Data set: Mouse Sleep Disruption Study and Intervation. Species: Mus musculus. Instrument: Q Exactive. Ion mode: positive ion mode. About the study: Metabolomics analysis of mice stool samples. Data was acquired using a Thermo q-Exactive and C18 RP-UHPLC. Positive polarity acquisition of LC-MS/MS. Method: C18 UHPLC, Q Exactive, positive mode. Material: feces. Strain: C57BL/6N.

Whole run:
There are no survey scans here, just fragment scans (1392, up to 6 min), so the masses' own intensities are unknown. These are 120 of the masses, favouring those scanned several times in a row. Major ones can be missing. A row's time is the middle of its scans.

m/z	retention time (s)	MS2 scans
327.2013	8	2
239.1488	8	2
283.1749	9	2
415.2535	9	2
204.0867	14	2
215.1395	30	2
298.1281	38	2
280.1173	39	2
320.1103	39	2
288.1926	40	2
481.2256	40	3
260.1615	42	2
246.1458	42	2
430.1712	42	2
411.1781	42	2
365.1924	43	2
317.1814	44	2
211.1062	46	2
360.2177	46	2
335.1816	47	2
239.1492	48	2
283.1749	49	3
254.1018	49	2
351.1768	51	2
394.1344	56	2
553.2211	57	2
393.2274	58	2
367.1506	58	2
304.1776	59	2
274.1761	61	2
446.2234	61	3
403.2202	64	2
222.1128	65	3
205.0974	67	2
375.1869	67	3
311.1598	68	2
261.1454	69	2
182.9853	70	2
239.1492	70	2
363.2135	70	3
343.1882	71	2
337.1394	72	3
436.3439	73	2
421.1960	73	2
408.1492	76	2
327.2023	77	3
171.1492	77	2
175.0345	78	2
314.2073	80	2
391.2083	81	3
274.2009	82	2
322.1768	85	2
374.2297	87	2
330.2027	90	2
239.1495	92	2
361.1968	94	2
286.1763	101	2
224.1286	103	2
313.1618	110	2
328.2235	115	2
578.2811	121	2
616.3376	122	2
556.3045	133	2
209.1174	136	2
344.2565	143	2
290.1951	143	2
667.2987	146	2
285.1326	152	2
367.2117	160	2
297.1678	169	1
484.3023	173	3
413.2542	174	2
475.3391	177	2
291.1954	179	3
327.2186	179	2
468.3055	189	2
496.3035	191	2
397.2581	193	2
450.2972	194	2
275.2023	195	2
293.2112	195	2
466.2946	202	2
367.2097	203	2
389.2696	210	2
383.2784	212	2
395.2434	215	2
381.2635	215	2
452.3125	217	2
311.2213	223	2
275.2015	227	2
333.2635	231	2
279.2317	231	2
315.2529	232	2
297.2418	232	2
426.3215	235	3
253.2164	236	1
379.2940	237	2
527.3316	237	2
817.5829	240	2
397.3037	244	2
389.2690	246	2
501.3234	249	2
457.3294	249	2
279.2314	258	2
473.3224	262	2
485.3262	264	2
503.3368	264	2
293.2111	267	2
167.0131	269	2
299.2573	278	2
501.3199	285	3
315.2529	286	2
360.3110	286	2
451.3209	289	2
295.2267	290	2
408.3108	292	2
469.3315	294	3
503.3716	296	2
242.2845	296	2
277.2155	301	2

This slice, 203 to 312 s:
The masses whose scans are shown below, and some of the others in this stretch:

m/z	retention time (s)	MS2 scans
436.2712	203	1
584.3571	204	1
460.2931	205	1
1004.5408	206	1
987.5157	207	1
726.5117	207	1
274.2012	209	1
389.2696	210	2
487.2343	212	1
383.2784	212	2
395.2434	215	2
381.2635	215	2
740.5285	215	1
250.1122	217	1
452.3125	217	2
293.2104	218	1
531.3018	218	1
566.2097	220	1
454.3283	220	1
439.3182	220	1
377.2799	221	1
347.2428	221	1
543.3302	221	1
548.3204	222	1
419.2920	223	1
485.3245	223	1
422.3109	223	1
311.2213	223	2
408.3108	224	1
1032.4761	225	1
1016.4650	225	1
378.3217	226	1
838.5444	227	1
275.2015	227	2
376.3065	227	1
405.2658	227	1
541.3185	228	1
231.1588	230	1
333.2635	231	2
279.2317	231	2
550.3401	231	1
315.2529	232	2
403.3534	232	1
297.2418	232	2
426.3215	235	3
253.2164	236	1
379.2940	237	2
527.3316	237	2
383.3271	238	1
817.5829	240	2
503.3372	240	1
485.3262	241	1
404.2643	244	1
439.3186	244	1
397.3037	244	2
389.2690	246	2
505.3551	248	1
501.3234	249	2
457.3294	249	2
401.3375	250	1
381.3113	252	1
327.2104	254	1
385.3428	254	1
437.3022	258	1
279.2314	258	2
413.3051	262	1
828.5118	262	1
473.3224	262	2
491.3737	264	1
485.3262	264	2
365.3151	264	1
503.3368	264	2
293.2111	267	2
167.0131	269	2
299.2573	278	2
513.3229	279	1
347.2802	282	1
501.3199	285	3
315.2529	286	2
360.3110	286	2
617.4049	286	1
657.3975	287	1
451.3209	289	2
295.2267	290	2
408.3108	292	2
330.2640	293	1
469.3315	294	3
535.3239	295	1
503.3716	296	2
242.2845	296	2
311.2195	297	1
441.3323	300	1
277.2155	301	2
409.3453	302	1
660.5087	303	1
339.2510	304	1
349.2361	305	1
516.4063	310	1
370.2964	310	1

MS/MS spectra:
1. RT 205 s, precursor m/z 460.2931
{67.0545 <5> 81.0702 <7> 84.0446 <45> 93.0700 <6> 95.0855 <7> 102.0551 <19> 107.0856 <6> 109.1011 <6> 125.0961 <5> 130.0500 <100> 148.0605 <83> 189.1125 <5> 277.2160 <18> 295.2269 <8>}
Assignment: C23H42NO8+; most likely C23H41NO8 as [M+H]+. No structure assigned. (p = 0.94). Likely class: Carboxylic acids and derivatives.
Assigned peaks:
  67.0545 = C5H7+
  81.0702 = C6H9+
  84.0446 = C4H6NO+
  93.0700 = C7H9+
  95.0855 = C7H11+
  102.0551 = C4H8NO2+
  107.0856 = C8H11+
  109.1011 = C8H13+
  125.0961 = C8H13O+
  130.0500 = C5H8NO3+
  148.0605 = C5H10NO4+
  189.1125 = C9H17O4+
  277.2160 = C18H29O2+ (loss of C5H13NO6)
  295.2269 = C18H31O3+ (loss of C5H11NO5)

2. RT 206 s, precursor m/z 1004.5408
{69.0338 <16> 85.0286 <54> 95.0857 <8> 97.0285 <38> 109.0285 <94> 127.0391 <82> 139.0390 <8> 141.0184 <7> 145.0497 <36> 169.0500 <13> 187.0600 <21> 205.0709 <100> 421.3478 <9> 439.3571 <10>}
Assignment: C49H82NO20+; most likely C49H78O20 as [M+NH4]+. No structure assigned. (p = 0.99).
Assigned peaks:
  69.0338 = C4H5O+
  85.0286 = C4H5O2+
  95.0857 = C7H11+
  97.0285 = C5H5O2+
  109.0285 = C6H5O2+
  127.0391 = C6H7O3+
  139.0390 = C7H7O3+
  141.0184 = C6H5O4+
  145.0497 = C6H9O4+
  169.0500 = C8H9O4+
  187.0600 = C8H11O5+
  205.0709 = C8H13O6+
  421.3478 = C30H45O+
  439.3571 = C30H47O2+

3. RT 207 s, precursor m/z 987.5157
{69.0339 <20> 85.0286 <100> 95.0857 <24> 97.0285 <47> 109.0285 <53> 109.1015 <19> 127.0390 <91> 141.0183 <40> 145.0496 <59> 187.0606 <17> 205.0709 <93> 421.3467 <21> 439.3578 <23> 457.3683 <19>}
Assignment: Comes out with scan 2, and together they fit one molecule, C49H78O20, as [M+NH4]+ there and [M+H]+ here. So this ion is probably C49H79O20+.
Assigned peaks:
  69.0339 = C4H5O+
  85.0286 = C4H5O2+
  95.0857 = C7H11+
  97.0285 = C5H5O2+
  109.0285 = C6H5O2+
  109.1015 = C8H13+
  127.0390 = C6H7O3+
  141.0183 = C6H5O4+
  145.0496 = C6H9O4+
  187.0606 = C8H11O5+
  205.0709 = C8H13O6+
  421.3467 = C30H45O+
  439.3578 = C30H47O2+
  457.3683 = C30H49O3+

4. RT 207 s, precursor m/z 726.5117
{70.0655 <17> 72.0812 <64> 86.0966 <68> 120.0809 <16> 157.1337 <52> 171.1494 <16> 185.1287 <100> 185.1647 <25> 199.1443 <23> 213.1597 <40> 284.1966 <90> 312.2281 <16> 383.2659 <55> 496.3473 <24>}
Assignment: C36H68N7O8+; most likely C36H67N7O8 as [M+H]+. No structure assigned. (p = 0.98). Likely class: Carboxylic acids and derivatives.
Assigned peaks:
  70.0655 = C4H8N+
  72.0812 = C4H10N+
  86.0966 = C5H12N+
  120.0809 = C8H10N+
  157.1337 = C8H17N2O+
  171.1494 = C9H19N2O+
  185.1287 = C9H17N2O2+
  185.1647 = C10H21N2O+
  199.1443 = C10H19N2O2+
  213.1597 = C11H21N2O2+
  284.1966 = C14H26N3O3+
  312.2281 = C16H30N3O3+

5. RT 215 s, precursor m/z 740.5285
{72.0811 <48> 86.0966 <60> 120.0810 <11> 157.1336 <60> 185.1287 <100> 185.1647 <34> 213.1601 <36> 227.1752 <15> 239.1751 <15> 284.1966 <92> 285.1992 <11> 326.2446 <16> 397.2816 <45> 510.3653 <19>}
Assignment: C37H70N7O8+; most likely C37H69N7O8 as [M+H]+. No structure assigned. (p = 0.99). Likely class: Carboxylic acids and derivatives.
Assigned peaks:
  72.0811 = C4H10N+
  86.0966 = C5H12N+
  120.0810 = C8H10N+
  157.1336 = C8H17N2O+
  185.1287 = C9H17N2O2+
  185.1647 = C10H21N2O+
  213.1601 = C11H21N2O2+
  227.1752 = C12H23N2O2+
  239.1751 = C13H23N2O2+
  284.1966 = C14H26N3O3+
  326.2446 = C17H32N3O3+
  510.3653 = C26H48N5O5+

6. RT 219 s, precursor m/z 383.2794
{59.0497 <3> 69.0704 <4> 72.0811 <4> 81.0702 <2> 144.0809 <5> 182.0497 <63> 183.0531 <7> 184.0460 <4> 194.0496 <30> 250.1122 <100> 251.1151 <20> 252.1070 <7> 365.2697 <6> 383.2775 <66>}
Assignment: Ion formula probably C22H39O5+. This scan alone may not settle the call. Much of the strong signal is not assigned to this ion.

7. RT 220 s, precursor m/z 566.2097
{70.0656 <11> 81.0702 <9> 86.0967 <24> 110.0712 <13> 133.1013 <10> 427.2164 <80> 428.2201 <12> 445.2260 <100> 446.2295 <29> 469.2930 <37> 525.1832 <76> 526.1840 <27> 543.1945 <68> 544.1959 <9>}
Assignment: Small ions: 133.1013 C10H13+, 86.0967 C5H12N+, 81.0702 C6H9+, 70.0656 C4H8N+. Possible markers: 86.0967 (leucine or isoleucine immonium). No confident formula. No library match.

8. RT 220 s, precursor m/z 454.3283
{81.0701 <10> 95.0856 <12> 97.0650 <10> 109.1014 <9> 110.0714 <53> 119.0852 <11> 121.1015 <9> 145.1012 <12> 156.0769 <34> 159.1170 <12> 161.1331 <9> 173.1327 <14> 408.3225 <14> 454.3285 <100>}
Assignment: Neutral losses: CH2O2 to 408.3225. Formula candidates: C24H44N3O5+, score 0.88. The first would be C24H43N3O5 as [M+H]+. Under C24H44N3O5+: fragment formulas: 408.3225 C23H42N3O3+, 173.1327 C13H17+, 161.1331 C12H17+, 159.1170 C12H15+, 156.0769 C6H10N3O2+, 145.1012 C11H13+, 121.1015 C9H13+, 119.0852 C9H11+, 110.0714 C5H8N3+, 109.1014 C8H13+, 97.0650 C6H9O+, 95.0856 C7H11+, 81.0701 C6H9+. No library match.

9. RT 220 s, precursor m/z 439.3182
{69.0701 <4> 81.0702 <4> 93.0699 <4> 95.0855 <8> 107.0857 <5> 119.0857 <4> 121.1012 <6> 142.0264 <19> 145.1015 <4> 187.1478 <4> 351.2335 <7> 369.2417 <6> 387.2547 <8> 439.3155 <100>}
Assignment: Small ions: 145.1015 C11H13+, 121.1012 C9H13+, 119.0857 C9H11+, 107.0857 C8H11+, 95.0855 C7H11+, 93.0699 C7H9+, 81.0702 C6H9+, 69.0701 C5H9+. No confident formula. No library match.

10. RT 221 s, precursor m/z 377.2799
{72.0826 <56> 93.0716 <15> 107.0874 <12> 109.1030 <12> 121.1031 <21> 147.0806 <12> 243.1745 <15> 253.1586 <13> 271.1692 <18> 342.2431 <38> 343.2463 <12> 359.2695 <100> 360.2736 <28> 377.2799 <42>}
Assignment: Ion formula probably C22H37N2O3+. This scan alone may not settle the call.

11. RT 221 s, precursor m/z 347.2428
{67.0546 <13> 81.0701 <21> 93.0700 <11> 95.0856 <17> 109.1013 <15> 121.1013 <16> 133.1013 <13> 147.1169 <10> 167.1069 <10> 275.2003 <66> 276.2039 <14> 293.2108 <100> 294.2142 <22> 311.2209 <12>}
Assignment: C18H35O6+; most likely C18H34O6 as [M+H]+. No structure assigned. (p = 1.00). Likely class: Fatty Acyls.
Assigned peaks:
  67.0546 = C5H7+
  81.0701 = C6H9+
  93.0700 = C7H9+
  95.0856 = C7H11+
  109.1013 = C8H13+
  121.1013 = C9H13+
  133.1013 = C10H13+
  147.1169 = C11H15+
  167.1069 = C10H15O2+
  275.2003 = C18H27O2+
  293.2108 = C18H29O3+ (loss of 3 H2O)
  311.2209 = C18H31O4+ (loss of 2 H2O)

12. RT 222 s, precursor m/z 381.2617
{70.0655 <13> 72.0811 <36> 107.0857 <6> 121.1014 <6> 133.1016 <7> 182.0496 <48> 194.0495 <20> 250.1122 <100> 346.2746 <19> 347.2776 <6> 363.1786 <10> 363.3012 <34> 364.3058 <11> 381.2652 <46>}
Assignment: Small ions: 133.1016 C10H13+, 121.1014 C9H13+, 107.0857 C8H11+, 72.0811 C4H10N+, 70.0655 C4H8N+. No confident formula. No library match.

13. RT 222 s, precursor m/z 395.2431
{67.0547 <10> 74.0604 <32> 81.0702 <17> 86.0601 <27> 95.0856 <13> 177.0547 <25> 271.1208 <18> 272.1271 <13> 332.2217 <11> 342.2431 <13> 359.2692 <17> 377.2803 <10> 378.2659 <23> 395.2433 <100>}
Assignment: Small ions: 95.0856 C7H11+, 86.0601 C4H8NO+, 81.0702 C6H9+, 74.0604 C3H8NO+, 67.0547 C5H7+. No confident formula. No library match.

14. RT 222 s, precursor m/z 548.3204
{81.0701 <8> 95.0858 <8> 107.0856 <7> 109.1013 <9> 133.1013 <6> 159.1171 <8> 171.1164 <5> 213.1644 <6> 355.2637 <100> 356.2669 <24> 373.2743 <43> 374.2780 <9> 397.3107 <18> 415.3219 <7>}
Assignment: Small ions: 171.1164 C13H15+, 159.1171 C12H15+, 133.1013 C10H13+, 109.1013 C8H13+, 107.0856 C8H11+, 95.0858 C7H11+, 81.0701 C6H9+. Formula candidates: C28H47NNaO8+, score 0.13. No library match.

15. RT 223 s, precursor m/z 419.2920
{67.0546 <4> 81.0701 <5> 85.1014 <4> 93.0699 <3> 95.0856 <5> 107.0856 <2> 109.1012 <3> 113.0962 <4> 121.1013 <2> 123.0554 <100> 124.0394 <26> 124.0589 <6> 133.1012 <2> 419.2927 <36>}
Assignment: Small ions: 95.0856 C7H11+, 81.0701 C6H9+. Formula candidates: C24H39N2O4+, score 0.25. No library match.

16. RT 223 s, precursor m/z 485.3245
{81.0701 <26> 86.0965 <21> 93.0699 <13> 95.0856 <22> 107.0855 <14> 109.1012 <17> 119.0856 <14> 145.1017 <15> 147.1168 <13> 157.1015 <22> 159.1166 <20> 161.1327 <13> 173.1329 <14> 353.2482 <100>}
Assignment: Small ions: 173.1329 C13H17+, 161.1327 C12H17+, 159.1166 C12H15+, 157.1015 C12H13+, 147.1168 C11H15+, 145.1017 C11H13+, 119.0856 C9H11+, 109.1012 C8H13+, 107.0855 C8H11+, 95.0856 C7H11+, 93.0699 C7H9+, 86.0965 C5H12N+, 81.0701 C6H9+. Possible markers: 86.0965 (leucine or isoleucine immonium). Formula candidates: C25H45N2O7+, score 0.14. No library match.

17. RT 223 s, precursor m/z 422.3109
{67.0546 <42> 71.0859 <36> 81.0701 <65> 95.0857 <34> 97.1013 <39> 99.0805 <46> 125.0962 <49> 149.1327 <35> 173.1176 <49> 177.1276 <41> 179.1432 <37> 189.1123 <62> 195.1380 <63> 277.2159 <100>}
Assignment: Likely the lipid MG 18:1;O3 (C21H40O7, [M+NH4]+). (p = 0.84).
Assigned peaks:
  67.0546 = C5H7+
  71.0859 = C5H11+
  81.0701 = C6H9+
  95.0857 = C7H11+
  97.1013 = C7H13+
  99.0805 = C6H11O+
  125.0962 = C8H13O+
  149.1327 = C11H17+
  173.1176 = C9H17O3+
  177.1276 = C12H17O+
  179.1432 = C12H19O+
  189.1123 = C9H17O4+
  195.1380 = C12H19O2+
  277.2159 = C18H29O2+

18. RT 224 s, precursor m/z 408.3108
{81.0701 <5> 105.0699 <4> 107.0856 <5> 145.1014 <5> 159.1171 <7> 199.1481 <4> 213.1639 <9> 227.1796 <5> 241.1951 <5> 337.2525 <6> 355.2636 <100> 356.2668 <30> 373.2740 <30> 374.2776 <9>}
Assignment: Tentatively 7alpha-hydroxy-3-oxo-5beta-cholan-24-oate, CC(CCC(=O)O)C1CCC2C3C(O)CC4CC(=O)CCC4(C)C3CCC12C or a related isomer (C24H38O4, [M+NH4]+). (p = 0.69). Likely class: Steroids and steroid derivatives.
Assigned peaks:
  81.0701 = C6H9+
  105.0699 = C8H9+
  107.0856 = C8H11+
  145.1014 = C11H13+
  159.1171 = C12H15+
  199.1481 = C15H19+
  213.1639 = C16H21+
  337.2525 = C24H33O+
  355.2636 = C24H35O2+ (loss of 2 H2O + NH3)
  373.2740 = C24H37O3+ (loss of H2O + NH3)

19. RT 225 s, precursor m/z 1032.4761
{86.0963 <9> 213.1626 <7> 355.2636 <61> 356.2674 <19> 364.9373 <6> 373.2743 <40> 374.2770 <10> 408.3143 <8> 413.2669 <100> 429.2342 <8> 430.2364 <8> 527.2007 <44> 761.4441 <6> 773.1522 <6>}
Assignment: Small ions: 86.0963 C5H12N+. No confident formula. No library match.

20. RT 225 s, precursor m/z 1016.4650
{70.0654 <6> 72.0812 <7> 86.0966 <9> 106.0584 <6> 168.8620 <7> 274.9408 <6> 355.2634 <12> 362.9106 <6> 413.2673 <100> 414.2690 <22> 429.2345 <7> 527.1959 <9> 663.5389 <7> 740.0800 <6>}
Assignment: Small ions: 86.0966 C5H12N+, 72.0812 C4H10N+, 70.0654 C4H8N+. No confident formula. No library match.

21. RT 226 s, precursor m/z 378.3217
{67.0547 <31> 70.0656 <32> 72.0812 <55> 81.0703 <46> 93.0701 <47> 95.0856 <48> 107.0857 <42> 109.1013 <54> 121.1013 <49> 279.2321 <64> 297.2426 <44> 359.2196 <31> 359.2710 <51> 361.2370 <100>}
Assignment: Ion formula probably C20H44NO5+. This scan alone may not settle the call. (p = 0.76).
Assigned peaks:
  67.0547 = C5H7+
  81.0703 = C6H9+
  93.0701 = C7H9+
  95.0856 = C7H11+
  107.0857 = C8H11+
  109.1013 = C8H13+
  121.1013 = C9H13+
  279.2321 = C18H31O2+
  297.2426 = C18H33O3+

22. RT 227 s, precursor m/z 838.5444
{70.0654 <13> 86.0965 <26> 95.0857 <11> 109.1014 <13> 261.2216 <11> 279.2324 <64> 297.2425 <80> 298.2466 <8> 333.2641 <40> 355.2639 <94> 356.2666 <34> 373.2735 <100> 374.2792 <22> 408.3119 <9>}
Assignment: Small ions: 109.1014 C8H13+, 95.0857 C7H11+, 86.0965 C5H12N+, 70.0654 C4H8N+. Possible markers: 86.0965 (leucine or isoleucine immonium). No confident formula. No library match.

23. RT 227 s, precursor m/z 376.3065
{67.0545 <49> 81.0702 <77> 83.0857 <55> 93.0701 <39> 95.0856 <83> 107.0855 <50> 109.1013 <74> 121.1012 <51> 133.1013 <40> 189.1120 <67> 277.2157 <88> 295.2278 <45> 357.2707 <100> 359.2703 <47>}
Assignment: Small ions: 133.1013 C10H13+, 121.1012 C9H13+, 109.1013 C8H13+, 107.0855 C8H11+, 95.0856 C7H11+, 93.0701 C7H9+, 83.0857 C6H11+, 81.0702 C6H9+, 67.0545 C5H7+. No confident formula. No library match.

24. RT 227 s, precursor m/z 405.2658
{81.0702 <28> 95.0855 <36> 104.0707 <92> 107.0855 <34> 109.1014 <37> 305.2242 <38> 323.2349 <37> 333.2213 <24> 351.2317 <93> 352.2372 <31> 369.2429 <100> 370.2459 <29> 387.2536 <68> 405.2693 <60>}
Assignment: Neutral losses: H2O to 387.2536. Small ions: 109.1014 C8H13+, 107.0855 C8H11+, 104.0707 C4H10NO2+, 95.0855 C7H11+, 81.0702 C6H9+. No confident formula. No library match.

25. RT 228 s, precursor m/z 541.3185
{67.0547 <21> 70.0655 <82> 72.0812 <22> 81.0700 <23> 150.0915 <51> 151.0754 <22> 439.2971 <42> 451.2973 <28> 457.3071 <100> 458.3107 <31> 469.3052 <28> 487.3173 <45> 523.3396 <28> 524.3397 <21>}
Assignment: Small ions: 81.0700 C6H9+, 72.0812 C4H10N+, 70.0655 C4H8N+, 67.0547 C5H7+. Possible markers: 70.0655 (proline immonium). No confident formula. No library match.

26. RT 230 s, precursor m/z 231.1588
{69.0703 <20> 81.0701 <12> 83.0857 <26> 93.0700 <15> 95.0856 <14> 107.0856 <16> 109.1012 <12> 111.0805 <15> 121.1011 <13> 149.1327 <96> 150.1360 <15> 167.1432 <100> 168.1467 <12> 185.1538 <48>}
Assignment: C12H23O4+; most likely C12H22O4 as [M+H]+. No structure assigned. (p = 1.00). Likely class: Fatty Acyls.
Ranked candidates for C12H22O4 [M+H]+:
  40% Dodecanedioic acid, O=C(O)CCCCCCCCCCC(=O)O
  60% not listed
Assigned peaks:
  69.0703 = C5H9+ (loss of C7H14O4)
  81.0701 = C6H9+ (loss of C6H14O4)
  83.0857 = C6H11+ (loss of C6H12O4)
  93.0700 = C7H9+
  95.0856 = C7H11+ (loss of C5H12O4)
  107.0856 = C8H11+
  109.1012 = C8H13+ (loss of C4H10O4)
  111.0805 = C7H11O+ (loss of C5H12O3)
  121.1011 = C9H13+
  149.1327 = C11H17+
  167.1432 = C11H19O+ (loss of CH2O2 + H2O)
  185.1538 = C11H21O2+ (loss of CH2O2)

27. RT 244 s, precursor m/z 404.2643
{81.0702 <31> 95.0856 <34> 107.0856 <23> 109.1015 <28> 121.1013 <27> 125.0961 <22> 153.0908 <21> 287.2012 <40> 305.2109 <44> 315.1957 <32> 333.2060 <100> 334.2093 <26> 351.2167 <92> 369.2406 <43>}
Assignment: C20H38NO7+; most likely C20H34O7 as [M+NH4]+. No structure assigned. (p = 0.94).
Assigned peaks:
  81.0702 = C6H9+
  95.0856 = C7H11+
  107.0856 = C8H11+
  109.1015 = C8H13+
  121.1013 = C9H13+
  125.0961 = C8H13O+
  153.0908 = C9H13O2+
  287.2012 = C19H27O2+
  305.2109 = C19H29O3+
  315.1957 = C20H27O3+
  333.2060 = C20H29O4+
  351.2167 = C20H31O5+ (loss of 2 H2O + NH3)

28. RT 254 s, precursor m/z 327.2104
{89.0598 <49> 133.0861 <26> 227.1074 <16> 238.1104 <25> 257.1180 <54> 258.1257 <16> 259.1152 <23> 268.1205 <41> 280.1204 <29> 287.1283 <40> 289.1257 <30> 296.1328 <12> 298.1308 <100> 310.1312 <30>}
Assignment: Small ions: 89.0598 C4H9O2+. Possible markers: 89.0598 (polyethylene glycol unit). No confident formula. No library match.

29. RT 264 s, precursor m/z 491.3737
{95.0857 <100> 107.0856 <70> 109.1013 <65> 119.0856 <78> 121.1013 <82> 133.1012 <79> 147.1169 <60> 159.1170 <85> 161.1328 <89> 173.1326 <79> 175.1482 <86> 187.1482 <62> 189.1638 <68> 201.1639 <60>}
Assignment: Composition C30H51O5+; not identified further. (p = 1.00). Likely class: Prenol lipids.
Assigned peaks:
  95.0857 = C7H11+
  107.0856 = C8H11+
  109.1013 = C8H13+
  119.0856 = C9H11+
  121.1013 = C9H13+
  133.1012 = C10H13+
  147.1169 = C11H15+
  159.1170 = C12H15+
  161.1328 = C12H17+
  173.1326 = C13H17+
  175.1482 = C13H19+
  187.1482 = C14H19+
  189.1638 = C14H21+
  201.1639 = C15H21+

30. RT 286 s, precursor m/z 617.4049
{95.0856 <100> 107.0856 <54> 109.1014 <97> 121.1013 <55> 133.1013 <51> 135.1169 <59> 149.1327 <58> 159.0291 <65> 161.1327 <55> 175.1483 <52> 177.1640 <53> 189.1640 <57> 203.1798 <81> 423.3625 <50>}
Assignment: Composition C36H57O8+; not identified further. (p = 1.00).
Ranked candidates for C36H58O9 [M+H-H2O]+:
  22% soyasapogenol B 3-O-beta-glucuronide, CC1(C)CC(O)C2(C)CCC3(C)C(=CCC4C5(C)CCC(OC6OC(C(=O)O)C(O)C(O)C6O)C(C)(CO)C5CCC43C)C2C1
  78% not listed
Assigned peaks:
  95.0856 = C7H11+
  107.0856 = C8H11+
  109.1014 = C8H13+
  121.1013 = C9H13+
  133.1013 = C10H13+
  135.1169 = C10H15+
  149.1327 = C11H17+
  159.0291 = C6H7O5+
  161.1327 = C12H17+
  175.1483 = C13H19+
  177.1640 = C13H21+
  189.1640 = C14H21+
  203.1798 = C15H23+
  423.3625 = C30H47O+ (loss of C6H10O7)

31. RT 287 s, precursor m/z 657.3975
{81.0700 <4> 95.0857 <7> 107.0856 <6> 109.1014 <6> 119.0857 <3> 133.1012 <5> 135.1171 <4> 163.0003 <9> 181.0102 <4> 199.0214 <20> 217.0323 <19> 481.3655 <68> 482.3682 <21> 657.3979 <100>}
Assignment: C36H58NaO9+; most likely C36H58O9 as [M+Na]+. No structure assigned. (p = 0.98).
Ranked candidates for C36H58O9 [M+Na]+:
  15% soyasapogenol B 3-O-beta-glucuronide, CC1(C)CC(O)C2(C)CCC3(C)C(=CCC4C5(C)CCC(OC6OC(C(=O)O)C(O)C(O)C6O)C(C)(CO)C5CCC43C)C2C1
  85% not listed
Assigned peaks:
  81.0700 = C6H9+
  95.0857 = C7H11+
  107.0856 = C8H11+
  109.1014 = C8H13+
  119.0857 = C9H11+
  133.1012 = C10H13+
  135.1171 = C10H15+
  163.0003 = C6H4NaO4+
  181.0102 = C6H6NaO5+
  199.0214 = C6H8NaO6+
  217.0323 = C6H10NaO7+
  481.3655 = C30H50NaO3+ (loss of C6H8O6)
  657.3979 = C36H58NaO9+ precursor

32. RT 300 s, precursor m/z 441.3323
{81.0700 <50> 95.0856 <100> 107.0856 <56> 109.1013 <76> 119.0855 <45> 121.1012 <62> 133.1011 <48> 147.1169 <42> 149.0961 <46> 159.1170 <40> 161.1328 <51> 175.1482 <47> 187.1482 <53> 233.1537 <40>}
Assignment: Precursor ion composition C24H45N2O5+; no structure assigned.
Assigned peaks:
  81.0700 = C6H9+
  95.0856 = C7H11+
  107.0856 = C8H11+
  109.1013 = C8H13+
  119.0855 = C9H11+
  121.1012 = C9H13+
  133.1011 = C10H13+
  147.1169 = C11H15+
  149.0961 = C10H13O+
  159.1170 = C12H15+
  161.1328 = C12H17+
  175.1482 = C13H19+
  187.1482 = C14H19+
  233.1537 = C15H21O2+

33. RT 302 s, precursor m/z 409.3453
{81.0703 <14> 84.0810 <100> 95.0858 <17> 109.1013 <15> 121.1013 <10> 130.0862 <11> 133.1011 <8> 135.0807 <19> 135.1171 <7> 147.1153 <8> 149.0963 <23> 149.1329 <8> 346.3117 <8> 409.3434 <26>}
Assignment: Tentative: FA 18:2 amide of lysine (C24H44N2O3, [M+H]+). The chain is known only by its carbons and double bonds. Belongs to N-acyl amide.
Assigned peaks:
  81.0703 = C6H9+
  84.0810 = C5H10N+
  95.0858 = C7H11+
  109.1013 = C8H13+
  121.1013 = C9H13+
  130.0862 = C6H12NO2+
  133.1011 = C10H13+
  135.1171 = C10H15+
  149.0963 = C10H13O+
  346.3117 = C23H40NO+ (loss of CH5NO2)
  409.3434 = C24H45N2O3+ precursor

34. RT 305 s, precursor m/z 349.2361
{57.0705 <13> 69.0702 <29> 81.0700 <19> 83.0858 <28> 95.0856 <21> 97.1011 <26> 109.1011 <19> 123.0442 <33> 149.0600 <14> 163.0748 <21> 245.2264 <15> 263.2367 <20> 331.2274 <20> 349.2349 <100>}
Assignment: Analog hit: FA 20:4 | [M+H]+ | delta +43.9898 | +CO2. (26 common, 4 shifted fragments) So [M+H]+ of C21H32O4. The formula is firmer than the structure.
Assigned peaks:
  57.0705 = C4H9+
  69.0702 = C5H9+
  81.0700 = C6H9+
  83.0858 = C6H11+
  95.0856 = C7H11+
  97.1011 = C7H13+
  109.1011 = C8H13+
  123.0442 = C7H7O2+
  149.0600 = C9H9O2+
  163.0748 = C10H11O2+ (loss of C11H22O2)
  245.2264 = C18H29+ (loss of C3H4O4)
  331.2274 = C21H31O3+ (loss of H2O)
  349.2349 = C21H33O4+ precursor

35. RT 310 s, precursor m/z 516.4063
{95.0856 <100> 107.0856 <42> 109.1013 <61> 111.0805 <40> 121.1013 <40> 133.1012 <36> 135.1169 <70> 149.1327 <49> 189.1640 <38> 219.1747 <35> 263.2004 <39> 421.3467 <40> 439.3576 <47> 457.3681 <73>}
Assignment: Ion formula probably C32H54NO4+. Another ion of the same compound would help confirm this. (p = 0.89).
Assigned peaks:
  95.0856 = C7H11+
  107.0856 = C8H11+
  109.1013 = C8H13+
  111.0805 = C7H11O+
  121.1013 = C9H13+
  133.1012 = C10H13+
  135.1169 = C10H15+
  149.1327 = C11H17+
  189.1640 = C14H21+
  219.1747 = C15H23O+
  263.2004 = C17H27O2+
  421.3467 = C30H45O+
  439.3576 = C30H47O2+ (loss of C2H7NO2)
  457.3681 = C30H49O3+ (loss of C2H5NO)

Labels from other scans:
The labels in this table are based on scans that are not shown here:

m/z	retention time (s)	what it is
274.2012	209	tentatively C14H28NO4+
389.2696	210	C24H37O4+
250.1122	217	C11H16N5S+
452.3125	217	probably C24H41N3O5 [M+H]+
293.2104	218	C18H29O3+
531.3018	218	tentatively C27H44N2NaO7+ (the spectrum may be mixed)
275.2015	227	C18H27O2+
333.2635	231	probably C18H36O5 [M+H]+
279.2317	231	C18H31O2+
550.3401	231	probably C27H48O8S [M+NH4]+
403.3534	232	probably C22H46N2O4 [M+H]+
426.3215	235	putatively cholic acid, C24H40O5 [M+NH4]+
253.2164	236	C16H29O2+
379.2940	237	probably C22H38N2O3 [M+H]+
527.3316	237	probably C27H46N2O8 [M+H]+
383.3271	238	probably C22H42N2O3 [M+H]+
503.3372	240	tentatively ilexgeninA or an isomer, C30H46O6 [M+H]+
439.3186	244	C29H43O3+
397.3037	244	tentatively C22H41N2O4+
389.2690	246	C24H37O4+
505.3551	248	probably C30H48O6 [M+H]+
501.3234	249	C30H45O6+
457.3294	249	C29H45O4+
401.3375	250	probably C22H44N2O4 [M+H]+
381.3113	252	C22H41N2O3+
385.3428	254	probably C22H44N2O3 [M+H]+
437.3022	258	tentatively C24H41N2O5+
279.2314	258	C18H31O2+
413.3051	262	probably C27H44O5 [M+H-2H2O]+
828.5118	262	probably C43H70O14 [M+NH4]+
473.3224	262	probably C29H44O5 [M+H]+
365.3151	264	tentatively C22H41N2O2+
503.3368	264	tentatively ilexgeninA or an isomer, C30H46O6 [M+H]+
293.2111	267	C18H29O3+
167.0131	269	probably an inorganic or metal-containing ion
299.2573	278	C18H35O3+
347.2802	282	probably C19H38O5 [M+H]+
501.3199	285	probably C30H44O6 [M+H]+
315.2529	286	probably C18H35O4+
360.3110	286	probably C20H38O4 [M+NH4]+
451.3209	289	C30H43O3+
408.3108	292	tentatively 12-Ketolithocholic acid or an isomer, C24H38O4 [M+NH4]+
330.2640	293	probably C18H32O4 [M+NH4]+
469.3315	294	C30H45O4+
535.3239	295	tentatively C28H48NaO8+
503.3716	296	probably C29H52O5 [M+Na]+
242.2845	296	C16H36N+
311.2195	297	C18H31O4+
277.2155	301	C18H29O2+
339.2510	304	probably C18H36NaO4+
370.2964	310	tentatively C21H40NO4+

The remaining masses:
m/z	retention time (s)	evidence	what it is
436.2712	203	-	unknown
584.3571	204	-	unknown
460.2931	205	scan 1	probably C23H41NO8 [M+H]+
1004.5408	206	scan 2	probably C49H78O20 [M+NH4]+
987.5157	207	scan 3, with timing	probably [M+H]+ of the molecule that gives 1004.5408 (C49H78O20)
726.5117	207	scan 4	probably C36H67N7O8 [M+H]+
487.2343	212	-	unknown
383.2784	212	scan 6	tentatively C22H39O5+ (the spectrum may be mixed)
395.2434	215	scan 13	unknown
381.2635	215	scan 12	unknown
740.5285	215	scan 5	probably C37H69N7O8 [M+H]+
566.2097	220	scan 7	unknown
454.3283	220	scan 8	unknown
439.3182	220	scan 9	unknown
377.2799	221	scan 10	tentatively C22H37N2O3+
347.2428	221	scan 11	probably C18H34O6 [M+H]+
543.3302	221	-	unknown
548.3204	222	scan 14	unknown
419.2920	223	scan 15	unknown
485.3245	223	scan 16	unknown
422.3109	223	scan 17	likely MG 18:1;O3, C21H40O7 [M+NH4]+
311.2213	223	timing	probably [M+H-2H2O]+ of the molecule that gives 347.2428 (C18H34O6)
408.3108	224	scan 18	tentatively 7alpha-hydroxy-3-oxo-5beta-cholan-24-oate or an isomer, C24H38O4 [M+NH4]+
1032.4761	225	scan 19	unknown
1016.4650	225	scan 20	unknown
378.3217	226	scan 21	tentatively C20H44NO5+
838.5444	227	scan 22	unknown
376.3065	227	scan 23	unknown
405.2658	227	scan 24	unknown
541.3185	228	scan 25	unknown
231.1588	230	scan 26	probably C12H22O4 [M+H]+
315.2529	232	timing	probably [M+H-H2O]+ of the molecule that gives 333.2635 (C18H36O5)
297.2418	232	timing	probably [M+H-2H2O]+ of the molecule that gives 333.2635 (C18H36O5)
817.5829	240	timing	probably [2M+H]+ of the molecule that gives 426.3215 (putatively cholic acid)
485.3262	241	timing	probably [M+H-H2O]+ of the molecule that gives 503.3372 (tentatively ilexgeninA or an isomer)
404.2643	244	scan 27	probably C20H34O7 [M+NH4]+
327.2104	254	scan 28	unknown
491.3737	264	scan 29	C30H51O5+
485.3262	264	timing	probably [M+H-H2O]+ of the molecule that gives 503.3368 (tentatively ilexgeninA or an isomer)
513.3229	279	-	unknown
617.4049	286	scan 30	C36H57O8+
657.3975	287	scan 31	probably C36H58O9 [M+Na]+
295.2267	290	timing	probably [M+H-H2O]+ of the molecule that gives 330.2640 (C18H32O4)
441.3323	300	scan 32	C24H45N2O5+
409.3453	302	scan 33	tentatively FA 18:2 amide of lysine or an isomer, C24H44N2O3 [M+H]+
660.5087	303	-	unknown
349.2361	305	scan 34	probably C21H32O4 [M+H]+
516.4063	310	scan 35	tentatively C32H54NO4+

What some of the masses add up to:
- At 206 s, 2 masses probably come from one molecule, C49H78O20: 1004.5408 [M+NH4]+ and 987.5157 [M+H]+.
- At 221 s, 2 masses probably come from one molecule, C18H34O6: 347.2428 [M+H]+ and 311.2213 [M+H-2H2O]+.
- At 231 s, 3 masses probably come from one molecule, C18H36O5: 333.2635 [M+H]+, 315.2529 [M+H-H2O]+ and 297.2418 [M+H-2H2O]+.
- At 235 s, 2 masses probably come from one molecule, putatively cholic acid (C24H40O5): 426.3215 [M+NH4]+ and 817.5829 [2M+H]+.
- At 240 s, 2 masses probably come from one molecule, tentatively ilexgeninA or an isomer (C30H46O6): 503.3372 [M+H]+ and 485.3262 [M+H-H2O]+.
- At 264 s, 2 masses probably come from one molecule, tentatively ilexgeninA or an isomer (C30H46O6): 503.3368 [M+H]+ and 485.3262 [M+H-H2O]+.
- At 293 s, 2 masses probably come from one molecule, C18H32O4: 330.2640 [M+NH4]+ and 295.2267 [M+H-H2O]+.